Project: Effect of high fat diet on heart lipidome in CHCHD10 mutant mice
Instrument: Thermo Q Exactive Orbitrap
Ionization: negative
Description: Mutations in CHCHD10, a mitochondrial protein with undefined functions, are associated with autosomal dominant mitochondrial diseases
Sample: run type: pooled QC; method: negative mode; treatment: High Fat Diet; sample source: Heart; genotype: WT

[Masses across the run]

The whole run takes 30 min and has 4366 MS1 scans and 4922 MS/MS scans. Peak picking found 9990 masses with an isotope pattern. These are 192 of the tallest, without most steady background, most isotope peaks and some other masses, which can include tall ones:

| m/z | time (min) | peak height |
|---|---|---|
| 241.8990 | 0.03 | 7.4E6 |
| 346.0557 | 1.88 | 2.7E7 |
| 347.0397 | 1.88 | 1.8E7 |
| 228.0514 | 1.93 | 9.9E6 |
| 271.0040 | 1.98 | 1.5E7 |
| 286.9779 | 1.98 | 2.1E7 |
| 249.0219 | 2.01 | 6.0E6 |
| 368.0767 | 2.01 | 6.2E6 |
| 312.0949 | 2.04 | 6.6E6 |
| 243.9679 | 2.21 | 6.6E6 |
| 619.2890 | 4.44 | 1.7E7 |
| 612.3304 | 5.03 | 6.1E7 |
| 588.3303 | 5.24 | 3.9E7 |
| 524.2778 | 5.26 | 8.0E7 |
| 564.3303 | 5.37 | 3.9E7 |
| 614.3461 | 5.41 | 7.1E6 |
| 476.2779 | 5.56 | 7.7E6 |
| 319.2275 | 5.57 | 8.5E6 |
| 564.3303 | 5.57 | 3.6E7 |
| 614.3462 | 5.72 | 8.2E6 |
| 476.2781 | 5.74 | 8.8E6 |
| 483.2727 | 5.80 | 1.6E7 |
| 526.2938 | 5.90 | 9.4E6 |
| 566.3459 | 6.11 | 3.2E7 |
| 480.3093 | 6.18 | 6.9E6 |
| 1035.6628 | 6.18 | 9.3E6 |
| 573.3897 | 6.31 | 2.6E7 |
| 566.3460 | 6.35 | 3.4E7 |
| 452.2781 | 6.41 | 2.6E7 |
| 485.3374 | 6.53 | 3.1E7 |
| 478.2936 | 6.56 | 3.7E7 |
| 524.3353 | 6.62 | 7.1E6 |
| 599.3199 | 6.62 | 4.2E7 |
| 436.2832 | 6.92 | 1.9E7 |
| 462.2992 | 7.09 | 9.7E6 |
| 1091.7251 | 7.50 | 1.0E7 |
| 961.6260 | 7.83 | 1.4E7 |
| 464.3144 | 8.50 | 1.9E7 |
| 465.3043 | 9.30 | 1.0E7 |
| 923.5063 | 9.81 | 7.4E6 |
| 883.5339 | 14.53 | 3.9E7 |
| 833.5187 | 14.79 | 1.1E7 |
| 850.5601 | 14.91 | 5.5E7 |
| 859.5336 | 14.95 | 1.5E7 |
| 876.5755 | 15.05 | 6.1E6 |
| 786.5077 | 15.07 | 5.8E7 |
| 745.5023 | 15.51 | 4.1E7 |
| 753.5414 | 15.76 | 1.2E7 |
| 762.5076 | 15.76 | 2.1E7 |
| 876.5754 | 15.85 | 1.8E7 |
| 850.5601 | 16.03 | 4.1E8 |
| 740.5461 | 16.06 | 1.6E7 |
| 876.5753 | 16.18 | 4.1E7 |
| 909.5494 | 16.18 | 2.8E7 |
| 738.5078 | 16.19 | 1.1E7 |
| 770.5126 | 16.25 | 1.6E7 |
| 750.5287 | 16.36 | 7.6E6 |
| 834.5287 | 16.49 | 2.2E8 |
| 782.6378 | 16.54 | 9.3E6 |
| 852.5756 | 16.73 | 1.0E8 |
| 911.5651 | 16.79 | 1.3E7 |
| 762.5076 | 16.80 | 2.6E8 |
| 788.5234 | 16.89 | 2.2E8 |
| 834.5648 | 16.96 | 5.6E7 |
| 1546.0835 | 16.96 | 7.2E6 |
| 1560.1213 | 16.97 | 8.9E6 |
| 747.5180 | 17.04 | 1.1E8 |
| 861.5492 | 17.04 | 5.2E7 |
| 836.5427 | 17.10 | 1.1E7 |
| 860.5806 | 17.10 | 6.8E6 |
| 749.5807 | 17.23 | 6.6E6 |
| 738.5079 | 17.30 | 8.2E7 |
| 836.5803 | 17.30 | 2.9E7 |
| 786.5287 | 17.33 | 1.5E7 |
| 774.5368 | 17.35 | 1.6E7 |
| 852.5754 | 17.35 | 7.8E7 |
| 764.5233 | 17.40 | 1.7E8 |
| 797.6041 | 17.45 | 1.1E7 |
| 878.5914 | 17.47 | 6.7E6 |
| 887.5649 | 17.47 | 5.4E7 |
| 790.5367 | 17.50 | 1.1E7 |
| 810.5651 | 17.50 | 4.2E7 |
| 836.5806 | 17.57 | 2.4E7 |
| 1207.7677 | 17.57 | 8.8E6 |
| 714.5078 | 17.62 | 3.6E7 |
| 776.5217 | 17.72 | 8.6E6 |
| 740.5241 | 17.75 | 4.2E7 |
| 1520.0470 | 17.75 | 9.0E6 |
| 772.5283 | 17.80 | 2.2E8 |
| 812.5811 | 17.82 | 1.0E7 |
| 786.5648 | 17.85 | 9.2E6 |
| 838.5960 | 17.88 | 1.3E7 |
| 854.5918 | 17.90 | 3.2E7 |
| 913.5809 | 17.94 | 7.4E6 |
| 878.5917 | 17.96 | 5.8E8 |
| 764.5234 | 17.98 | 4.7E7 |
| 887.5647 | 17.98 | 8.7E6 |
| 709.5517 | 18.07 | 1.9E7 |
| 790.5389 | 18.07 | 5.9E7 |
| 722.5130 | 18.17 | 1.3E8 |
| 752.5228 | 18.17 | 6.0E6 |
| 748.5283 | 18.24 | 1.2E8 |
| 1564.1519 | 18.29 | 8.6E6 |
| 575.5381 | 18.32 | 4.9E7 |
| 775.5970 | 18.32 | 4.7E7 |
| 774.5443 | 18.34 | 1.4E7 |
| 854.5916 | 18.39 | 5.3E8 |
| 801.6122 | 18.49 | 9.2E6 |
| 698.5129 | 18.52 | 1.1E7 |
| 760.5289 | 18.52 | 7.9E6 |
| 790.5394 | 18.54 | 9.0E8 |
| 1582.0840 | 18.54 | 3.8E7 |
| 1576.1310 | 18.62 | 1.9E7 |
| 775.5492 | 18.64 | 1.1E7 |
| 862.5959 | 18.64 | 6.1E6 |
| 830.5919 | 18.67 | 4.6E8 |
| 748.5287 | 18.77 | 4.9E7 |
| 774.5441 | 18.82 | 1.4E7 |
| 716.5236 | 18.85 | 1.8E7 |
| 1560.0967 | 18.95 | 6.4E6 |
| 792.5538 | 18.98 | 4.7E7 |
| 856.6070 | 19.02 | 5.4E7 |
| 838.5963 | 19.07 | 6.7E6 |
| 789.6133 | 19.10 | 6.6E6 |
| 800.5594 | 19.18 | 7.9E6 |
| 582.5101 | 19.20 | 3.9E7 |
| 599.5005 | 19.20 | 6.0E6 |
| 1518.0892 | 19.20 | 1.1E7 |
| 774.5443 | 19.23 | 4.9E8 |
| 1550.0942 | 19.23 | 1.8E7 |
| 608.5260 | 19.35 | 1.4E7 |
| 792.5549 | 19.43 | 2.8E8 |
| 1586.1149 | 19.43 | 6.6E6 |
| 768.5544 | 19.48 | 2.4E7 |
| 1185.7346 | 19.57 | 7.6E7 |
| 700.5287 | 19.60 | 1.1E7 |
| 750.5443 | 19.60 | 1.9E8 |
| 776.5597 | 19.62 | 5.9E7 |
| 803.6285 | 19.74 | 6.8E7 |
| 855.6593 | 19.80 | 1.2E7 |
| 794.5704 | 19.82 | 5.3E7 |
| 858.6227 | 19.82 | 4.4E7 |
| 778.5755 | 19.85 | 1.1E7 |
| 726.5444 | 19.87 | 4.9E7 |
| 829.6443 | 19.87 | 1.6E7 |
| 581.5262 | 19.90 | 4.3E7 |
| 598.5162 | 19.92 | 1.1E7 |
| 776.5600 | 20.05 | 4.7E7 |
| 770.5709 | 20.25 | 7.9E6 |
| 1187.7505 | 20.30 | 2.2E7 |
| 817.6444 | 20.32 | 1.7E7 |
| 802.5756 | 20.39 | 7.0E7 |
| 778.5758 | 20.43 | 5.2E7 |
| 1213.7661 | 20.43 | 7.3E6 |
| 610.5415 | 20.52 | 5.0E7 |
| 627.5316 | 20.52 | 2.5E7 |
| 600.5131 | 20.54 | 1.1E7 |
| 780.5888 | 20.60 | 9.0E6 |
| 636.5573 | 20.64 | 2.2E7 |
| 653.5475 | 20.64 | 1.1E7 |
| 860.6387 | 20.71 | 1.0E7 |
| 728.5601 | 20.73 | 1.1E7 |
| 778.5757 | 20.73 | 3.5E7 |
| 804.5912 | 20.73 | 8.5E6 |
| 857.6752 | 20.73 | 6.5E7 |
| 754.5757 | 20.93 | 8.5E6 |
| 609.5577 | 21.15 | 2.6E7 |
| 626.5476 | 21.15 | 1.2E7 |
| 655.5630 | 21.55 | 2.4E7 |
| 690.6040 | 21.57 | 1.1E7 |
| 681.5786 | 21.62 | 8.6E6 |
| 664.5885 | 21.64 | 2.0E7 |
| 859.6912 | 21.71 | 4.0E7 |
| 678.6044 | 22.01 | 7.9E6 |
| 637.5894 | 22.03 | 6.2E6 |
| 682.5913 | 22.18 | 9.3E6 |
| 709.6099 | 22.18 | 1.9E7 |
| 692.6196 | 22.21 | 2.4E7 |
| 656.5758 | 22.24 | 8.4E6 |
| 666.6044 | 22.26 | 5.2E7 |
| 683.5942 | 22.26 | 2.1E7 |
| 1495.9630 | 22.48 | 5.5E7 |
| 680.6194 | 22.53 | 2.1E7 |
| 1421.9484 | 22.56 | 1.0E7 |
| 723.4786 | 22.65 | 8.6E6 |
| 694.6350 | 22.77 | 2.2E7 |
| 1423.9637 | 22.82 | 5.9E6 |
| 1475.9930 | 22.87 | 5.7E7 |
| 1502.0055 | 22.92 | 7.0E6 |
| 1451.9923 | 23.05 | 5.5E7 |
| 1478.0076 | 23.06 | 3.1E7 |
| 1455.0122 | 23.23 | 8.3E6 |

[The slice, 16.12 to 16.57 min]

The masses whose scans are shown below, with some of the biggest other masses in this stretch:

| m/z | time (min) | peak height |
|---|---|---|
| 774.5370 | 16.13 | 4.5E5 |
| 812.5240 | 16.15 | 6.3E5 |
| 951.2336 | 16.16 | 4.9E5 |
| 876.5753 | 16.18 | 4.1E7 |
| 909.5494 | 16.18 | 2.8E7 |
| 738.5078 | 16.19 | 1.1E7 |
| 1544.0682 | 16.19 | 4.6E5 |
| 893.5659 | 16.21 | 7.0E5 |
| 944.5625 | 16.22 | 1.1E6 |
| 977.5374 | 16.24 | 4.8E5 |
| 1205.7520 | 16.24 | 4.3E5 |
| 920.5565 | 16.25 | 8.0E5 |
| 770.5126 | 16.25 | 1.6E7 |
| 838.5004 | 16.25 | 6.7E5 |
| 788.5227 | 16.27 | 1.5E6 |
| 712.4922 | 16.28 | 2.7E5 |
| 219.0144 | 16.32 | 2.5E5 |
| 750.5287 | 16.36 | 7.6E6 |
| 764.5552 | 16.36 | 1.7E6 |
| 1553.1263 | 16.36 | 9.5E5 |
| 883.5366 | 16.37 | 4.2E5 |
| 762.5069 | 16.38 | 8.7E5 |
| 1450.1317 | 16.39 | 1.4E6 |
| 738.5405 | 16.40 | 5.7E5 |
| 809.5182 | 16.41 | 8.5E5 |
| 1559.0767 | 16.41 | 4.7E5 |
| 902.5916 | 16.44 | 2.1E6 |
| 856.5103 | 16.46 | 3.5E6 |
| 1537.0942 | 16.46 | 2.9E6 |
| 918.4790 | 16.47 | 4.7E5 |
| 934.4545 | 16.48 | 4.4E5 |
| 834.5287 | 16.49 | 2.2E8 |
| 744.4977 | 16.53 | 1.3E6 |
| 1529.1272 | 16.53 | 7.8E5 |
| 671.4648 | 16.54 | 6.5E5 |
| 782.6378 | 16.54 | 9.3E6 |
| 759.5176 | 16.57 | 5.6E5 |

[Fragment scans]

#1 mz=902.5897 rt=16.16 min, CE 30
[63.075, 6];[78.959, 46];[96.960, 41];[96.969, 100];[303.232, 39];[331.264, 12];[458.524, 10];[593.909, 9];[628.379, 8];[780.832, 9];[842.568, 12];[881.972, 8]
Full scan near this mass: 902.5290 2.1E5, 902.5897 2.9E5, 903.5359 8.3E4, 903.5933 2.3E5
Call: phosphatidylcholine; PC 20:4_22:4; C50H84NO8P; [M+HCOO]-.
Peak formulas, by exact mass: 78.959 = O3P- | 96.969 = H2O4P- | 303.232 = C20H31O2- | 331.264 = C22H35O2- | 842.568 = C49H81NO8P- loss of C2H4O2

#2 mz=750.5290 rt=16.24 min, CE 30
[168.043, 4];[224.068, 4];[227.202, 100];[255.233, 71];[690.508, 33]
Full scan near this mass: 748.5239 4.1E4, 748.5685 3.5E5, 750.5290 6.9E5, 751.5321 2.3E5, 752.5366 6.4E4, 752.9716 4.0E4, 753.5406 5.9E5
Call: Lipid: PC 14:0_16:0 (C38H76NO8P, [M+HCOO]-).
Peak formulas, by exact mass: 227.202 = C14H27O2- | 255.233 = C16H31O2- | 690.508 = C37H73NO8P- loss of C2H4O2

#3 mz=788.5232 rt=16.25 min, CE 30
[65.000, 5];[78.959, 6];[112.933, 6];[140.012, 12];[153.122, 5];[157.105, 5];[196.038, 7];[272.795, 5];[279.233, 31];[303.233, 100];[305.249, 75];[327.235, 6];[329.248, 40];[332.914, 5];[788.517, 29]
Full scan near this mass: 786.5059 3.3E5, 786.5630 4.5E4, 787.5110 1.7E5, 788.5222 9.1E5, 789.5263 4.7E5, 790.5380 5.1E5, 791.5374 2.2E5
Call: Fragments are those of a phosphatidylethanolamine. Mass fits PE 40:7, C45H76NO8P, as [M-H]-.
Peak formulas, by exact mass: 78.959 = O3P- | 140.012 = C2H7NO4P- | 196.038 = C5H11NO5P- | 279.233 = C18H31O2- | 303.233 = C20H31O2- | 305.249 = C20H33O2- | 329.248 = C22H33O2- | 788.517 = C45H75NO8P- (precursor)

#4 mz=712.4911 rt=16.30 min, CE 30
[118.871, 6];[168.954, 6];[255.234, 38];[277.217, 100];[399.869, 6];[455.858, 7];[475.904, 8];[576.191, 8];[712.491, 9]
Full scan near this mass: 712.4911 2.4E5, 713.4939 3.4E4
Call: Probably PE 34:3, C39H72NO8P, as [M-H]-. (p = 0.77).
Peak formulas, by exact mass: 168.954 = C2H2O7P- | 255.234 = C16H31O2- | 277.217 = C18H29O2- | 712.491 = C39H71NO8P- (precursor)

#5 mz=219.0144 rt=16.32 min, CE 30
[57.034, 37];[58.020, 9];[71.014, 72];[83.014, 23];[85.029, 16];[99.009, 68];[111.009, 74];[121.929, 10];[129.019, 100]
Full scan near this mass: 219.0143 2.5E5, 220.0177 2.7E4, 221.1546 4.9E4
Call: The ion is C7H7O8-. (p = 0.99).
Peak formulas, by exact mass: 57.034 = C3H5O- | 71.014 = C3H3O2- | 83.014 = C4H3O2- | 85.029 = C4H5O2- | 99.009 = C4H3O3- | 111.009 = C5H3O3- | 129.019 = C5H5O4- loss of C2H2O4

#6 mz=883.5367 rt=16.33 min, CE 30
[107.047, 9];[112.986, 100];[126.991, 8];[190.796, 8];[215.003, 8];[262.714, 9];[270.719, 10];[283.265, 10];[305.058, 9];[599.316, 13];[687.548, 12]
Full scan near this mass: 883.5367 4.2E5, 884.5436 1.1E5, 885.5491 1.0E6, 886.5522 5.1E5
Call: Best ion formula, uncertain: C47H80O13P-. A better scan would help confirm this. Much of the strong signal is not assigned to this ion.

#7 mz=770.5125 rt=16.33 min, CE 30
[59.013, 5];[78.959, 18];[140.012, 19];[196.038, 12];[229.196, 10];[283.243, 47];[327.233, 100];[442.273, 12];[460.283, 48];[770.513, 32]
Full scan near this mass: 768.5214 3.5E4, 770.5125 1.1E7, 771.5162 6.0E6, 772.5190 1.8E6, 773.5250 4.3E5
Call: The ion is C45H73NO7P-. (p = 1.00).
Peak formulas, by exact mass: 59.013 = C2H3O2- | 78.959 = O3P- | 140.012 = C2H7NO4P- | 196.038 = C5H11NO5P- | 229.196 = C17H25- | 283.243 = C21H31- | 327.233 = C22H31O2- | 442.273 = C23H41NO5P- | 460.283 = C23H43NO6P- | 770.513 = C45H73NO7P- (precursor)

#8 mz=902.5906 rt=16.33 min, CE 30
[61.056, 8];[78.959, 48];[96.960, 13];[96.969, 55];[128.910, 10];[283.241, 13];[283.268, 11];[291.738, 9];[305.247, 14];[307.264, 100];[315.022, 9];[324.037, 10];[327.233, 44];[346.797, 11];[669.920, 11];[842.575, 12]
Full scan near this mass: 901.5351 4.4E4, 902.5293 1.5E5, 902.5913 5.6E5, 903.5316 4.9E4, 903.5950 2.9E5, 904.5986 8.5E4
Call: phosphatidylcholine; PC 20:2_22:6; C50H84NO8P; [M+HCOO]-. Chain lengths come from the fragments; sn-positions and double-bond positions are open.
Peak formulas, by exact mass: 78.959 = O3P- | 96.969 = H2O4P- | 307.264 = C20H35O2- | 327.233 = C22H31O2-

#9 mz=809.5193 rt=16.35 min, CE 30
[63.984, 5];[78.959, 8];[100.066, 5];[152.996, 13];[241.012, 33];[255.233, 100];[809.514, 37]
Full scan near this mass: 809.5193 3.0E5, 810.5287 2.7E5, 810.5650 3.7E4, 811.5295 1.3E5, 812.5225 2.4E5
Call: Fragments are those of a phosphatidylinositol. Mass fits PI 16:0_16:0, C41H79O13P, as [M-H]-.
Peak formulas, by exact mass: 78.959 = O3P- | 152.996 = C3H6O5P- | 241.012 = C6H10O8P- | 255.233 = C16H31O2- | 809.514 = C41H78O13P- (precursor)

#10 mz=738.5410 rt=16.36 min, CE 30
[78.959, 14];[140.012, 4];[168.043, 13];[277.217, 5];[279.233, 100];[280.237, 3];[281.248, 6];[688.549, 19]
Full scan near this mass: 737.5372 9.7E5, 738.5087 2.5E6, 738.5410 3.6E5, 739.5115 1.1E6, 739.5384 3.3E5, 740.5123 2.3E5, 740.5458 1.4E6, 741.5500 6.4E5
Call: Best ion formula, uncertain: C42H77NO7P-.
Peak formulas, by exact mass: 78.959 = O3P- | 140.012 = C2H7NO4P- | 168.043 = C4H11NO4P- | 277.217 = C18H29O2- | 279.233 = C18H31O2- | 281.248 = C18H33O2-

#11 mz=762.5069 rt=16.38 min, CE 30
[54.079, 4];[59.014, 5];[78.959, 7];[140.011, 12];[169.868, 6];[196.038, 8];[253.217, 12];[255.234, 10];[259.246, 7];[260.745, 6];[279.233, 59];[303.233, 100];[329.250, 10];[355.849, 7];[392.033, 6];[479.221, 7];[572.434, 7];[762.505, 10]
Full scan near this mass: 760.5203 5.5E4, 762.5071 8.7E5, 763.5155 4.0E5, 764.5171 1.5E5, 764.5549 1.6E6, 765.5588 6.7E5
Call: PE 18:2_20:4, C43H74NO8P, [M-H]-; phosphatidylethanolamine by its class-specific fragments.
Peak formulas, by exact mass: 59.014 = C2H3O2- | 78.959 = O3P- | 140.011 = C2H7NO4P- | 196.038 = C5H11NO5P- | 253.217 = C16H29O2- | 279.233 = C18H31O2- | 303.233 = C20H31O2- | 479.221 = C25H36O7P- | 762.505 = C43H73NO8P- (precursor)

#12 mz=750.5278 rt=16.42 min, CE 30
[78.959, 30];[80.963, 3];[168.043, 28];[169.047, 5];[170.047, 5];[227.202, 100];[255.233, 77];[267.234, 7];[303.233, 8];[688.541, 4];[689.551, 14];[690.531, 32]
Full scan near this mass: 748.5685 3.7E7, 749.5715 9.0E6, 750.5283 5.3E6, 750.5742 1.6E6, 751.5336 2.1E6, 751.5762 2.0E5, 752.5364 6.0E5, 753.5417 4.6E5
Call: C39H77NO10P-; most likely C38H76NO8P as [M+HCOO]-. No structure assigned. (p = 0.90). Class: Glycerophospholipids.
Peak formulas, by exact mass: 78.959 = O3P- | 168.043 = C4H11NO4P- | 227.202 = C14H27O2- | 255.233 = C16H31O2- | 267.234 = C17H31O2- | 303.233 = C20H31O2-

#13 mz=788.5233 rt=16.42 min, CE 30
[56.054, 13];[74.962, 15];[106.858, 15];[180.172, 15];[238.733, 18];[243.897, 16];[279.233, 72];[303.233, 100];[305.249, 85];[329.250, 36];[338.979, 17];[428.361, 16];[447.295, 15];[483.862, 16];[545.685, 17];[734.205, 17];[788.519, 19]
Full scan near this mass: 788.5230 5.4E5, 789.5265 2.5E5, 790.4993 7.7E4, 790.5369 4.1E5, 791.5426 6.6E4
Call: The ion is C45H75NO8P-. This ion alone may not settle the call. (p = 0.90).
Peak formulas, by exact mass: 279.233 = C18H31O2- | 303.233 = C20H31O2- | 305.249 = C20H33O2- | 788.519 = C45H75NO8P- (precursor)

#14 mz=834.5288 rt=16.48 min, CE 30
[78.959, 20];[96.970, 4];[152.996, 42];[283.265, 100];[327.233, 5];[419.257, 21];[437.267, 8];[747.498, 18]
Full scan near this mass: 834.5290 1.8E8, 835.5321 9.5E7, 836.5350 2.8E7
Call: The fragments point to phosphatidylserine: PS 18:0_22:6, C46H78NO10P, [M-H]-.
Peak formulas, by exact mass: 78.959 = O3P- | 96.970 = H2O4P- | 152.996 = C3H6O5P- | 283.265 = C18H35O2- | 327.233 = C22H31O2- | 419.257 = C21H40O6P- | 437.267 = C21H42O7P- | 747.498 = C43H72O8P- loss of C3H5NO2

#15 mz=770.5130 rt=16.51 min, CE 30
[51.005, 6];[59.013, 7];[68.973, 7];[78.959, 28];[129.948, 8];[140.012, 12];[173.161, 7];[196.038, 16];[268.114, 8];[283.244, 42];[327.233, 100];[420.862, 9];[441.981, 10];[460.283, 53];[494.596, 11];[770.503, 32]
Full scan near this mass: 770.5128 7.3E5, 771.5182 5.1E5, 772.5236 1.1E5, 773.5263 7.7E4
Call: C45H73NO7P-; most likely C45H74NO7P as [M-H]-. No structure assigned. (p = 0.97). Class: Glycerophospholipids.
Peak formulas, by exact mass: 59.013 = C2H3O2- | 78.959 = O3P- | 140.012 = C2H7NO4P- | 196.038 = C5H11NO5P- | 283.244 = C21H31- | 327.233 = C22H31O2- | 460.283 = C23H43NO6P-

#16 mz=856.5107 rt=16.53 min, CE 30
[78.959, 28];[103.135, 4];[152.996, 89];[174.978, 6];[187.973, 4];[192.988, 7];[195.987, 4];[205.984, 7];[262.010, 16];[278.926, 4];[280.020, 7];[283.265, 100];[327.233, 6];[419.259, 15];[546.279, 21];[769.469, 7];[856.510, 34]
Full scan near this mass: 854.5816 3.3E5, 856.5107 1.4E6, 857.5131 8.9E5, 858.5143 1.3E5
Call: Elutes with scan 14, and the two masses fit one molecule, C46H78NO10P, as [M-H]- there and [M+Na-2H]- here. So this ion is probably C46H76NNaO10P-.
Peak formulas, by exact mass: 78.959 = O3P- | 174.978 = C3H5NaO5P- | 187.973 = C3H4NNaO5P- | 192.988 = C3H7NaO6P- | 205.984 = C3H6NNaO6P- | 262.010 = C6H10NNaO7P- | 280.020 = C6H12NNaO8P- | 283.265 = C18H35O2- | 327.233 = C22H31O2- | 419.259 = C28H35O3- | 856.510 = C46H76NNaO10P- (precursor)

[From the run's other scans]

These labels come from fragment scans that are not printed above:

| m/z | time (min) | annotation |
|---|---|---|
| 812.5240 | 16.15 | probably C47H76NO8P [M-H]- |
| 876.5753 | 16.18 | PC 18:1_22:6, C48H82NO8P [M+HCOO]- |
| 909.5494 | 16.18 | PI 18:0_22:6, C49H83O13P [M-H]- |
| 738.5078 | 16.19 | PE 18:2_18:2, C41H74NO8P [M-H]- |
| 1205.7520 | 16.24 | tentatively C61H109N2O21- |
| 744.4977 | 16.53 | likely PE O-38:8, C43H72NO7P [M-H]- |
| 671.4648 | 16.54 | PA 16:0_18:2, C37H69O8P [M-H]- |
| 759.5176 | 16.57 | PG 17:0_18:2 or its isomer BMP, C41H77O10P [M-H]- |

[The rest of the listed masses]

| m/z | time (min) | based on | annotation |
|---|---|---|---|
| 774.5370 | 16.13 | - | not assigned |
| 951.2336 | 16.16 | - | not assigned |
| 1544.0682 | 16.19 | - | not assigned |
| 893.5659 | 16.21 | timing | probably [M+NO3]- of the molecule that gives 876.5753 (PC 18:1_22:6) |
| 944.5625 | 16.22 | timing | probably [M+HCOO+HCOONa]- of the molecule that gives 876.5753 (PC 18:1_22:6) |
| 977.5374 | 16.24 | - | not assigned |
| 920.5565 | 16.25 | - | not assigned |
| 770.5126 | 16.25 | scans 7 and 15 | probably C45H74NO7P [M-H]- |
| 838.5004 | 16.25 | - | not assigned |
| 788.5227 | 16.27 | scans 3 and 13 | PE 40:7, C45H76NO8P [M-H]- |
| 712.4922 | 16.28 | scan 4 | likely PE 34:3, C39H72NO8P [M-H]- |
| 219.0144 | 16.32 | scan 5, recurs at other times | C7H7O8- (perhaps background, or a peak's tail) |
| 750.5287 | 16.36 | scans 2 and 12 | PC 14:0_16:0, C38H76NO8P [M+HCOO]- |
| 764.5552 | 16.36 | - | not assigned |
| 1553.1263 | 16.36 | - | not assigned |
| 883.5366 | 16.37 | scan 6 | tentatively C47H80O13P- (the spectrum may be mixed) |
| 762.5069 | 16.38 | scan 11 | PE 18:2_20:4, C43H74NO8P [M-H]- |
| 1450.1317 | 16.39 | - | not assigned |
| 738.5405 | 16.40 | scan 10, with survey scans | probably an isotope peak of 737.5370, and not the ion that its scan alone suggests |
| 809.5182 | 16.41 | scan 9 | PI 16:0_16:0, C41H79O13P [M-H]- |
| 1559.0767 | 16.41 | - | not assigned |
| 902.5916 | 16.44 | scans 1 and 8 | PC 20:4_22:4, C50H84NO8P [M+HCOO]- |
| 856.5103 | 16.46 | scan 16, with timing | probably [M+Na-2H]- of the molecule that gives 834.5287 (PS 18:0_22:6) |
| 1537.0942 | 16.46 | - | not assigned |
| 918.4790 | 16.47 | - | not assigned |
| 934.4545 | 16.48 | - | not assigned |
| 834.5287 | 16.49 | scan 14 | PS 18:0_22:6, C46H78NO10P [M-H]- |
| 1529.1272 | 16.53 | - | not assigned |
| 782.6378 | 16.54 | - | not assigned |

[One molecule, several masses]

- At 16.18 min, 3 masses probably come from one molecule, PC 18:1_22:6 (C48H82NO8P): 876.5753 [M+HCOO]-, 893.5659 [M+NO3]- and 944.5625 [M+HCOO+HCOONa]-.
- At 16.49 min, 2 masses probably come from one molecule, PS 18:0_22:6 (C46H78NO10P): 834.5287 [M-H]- and 856.5103 [M+Na-2H]-.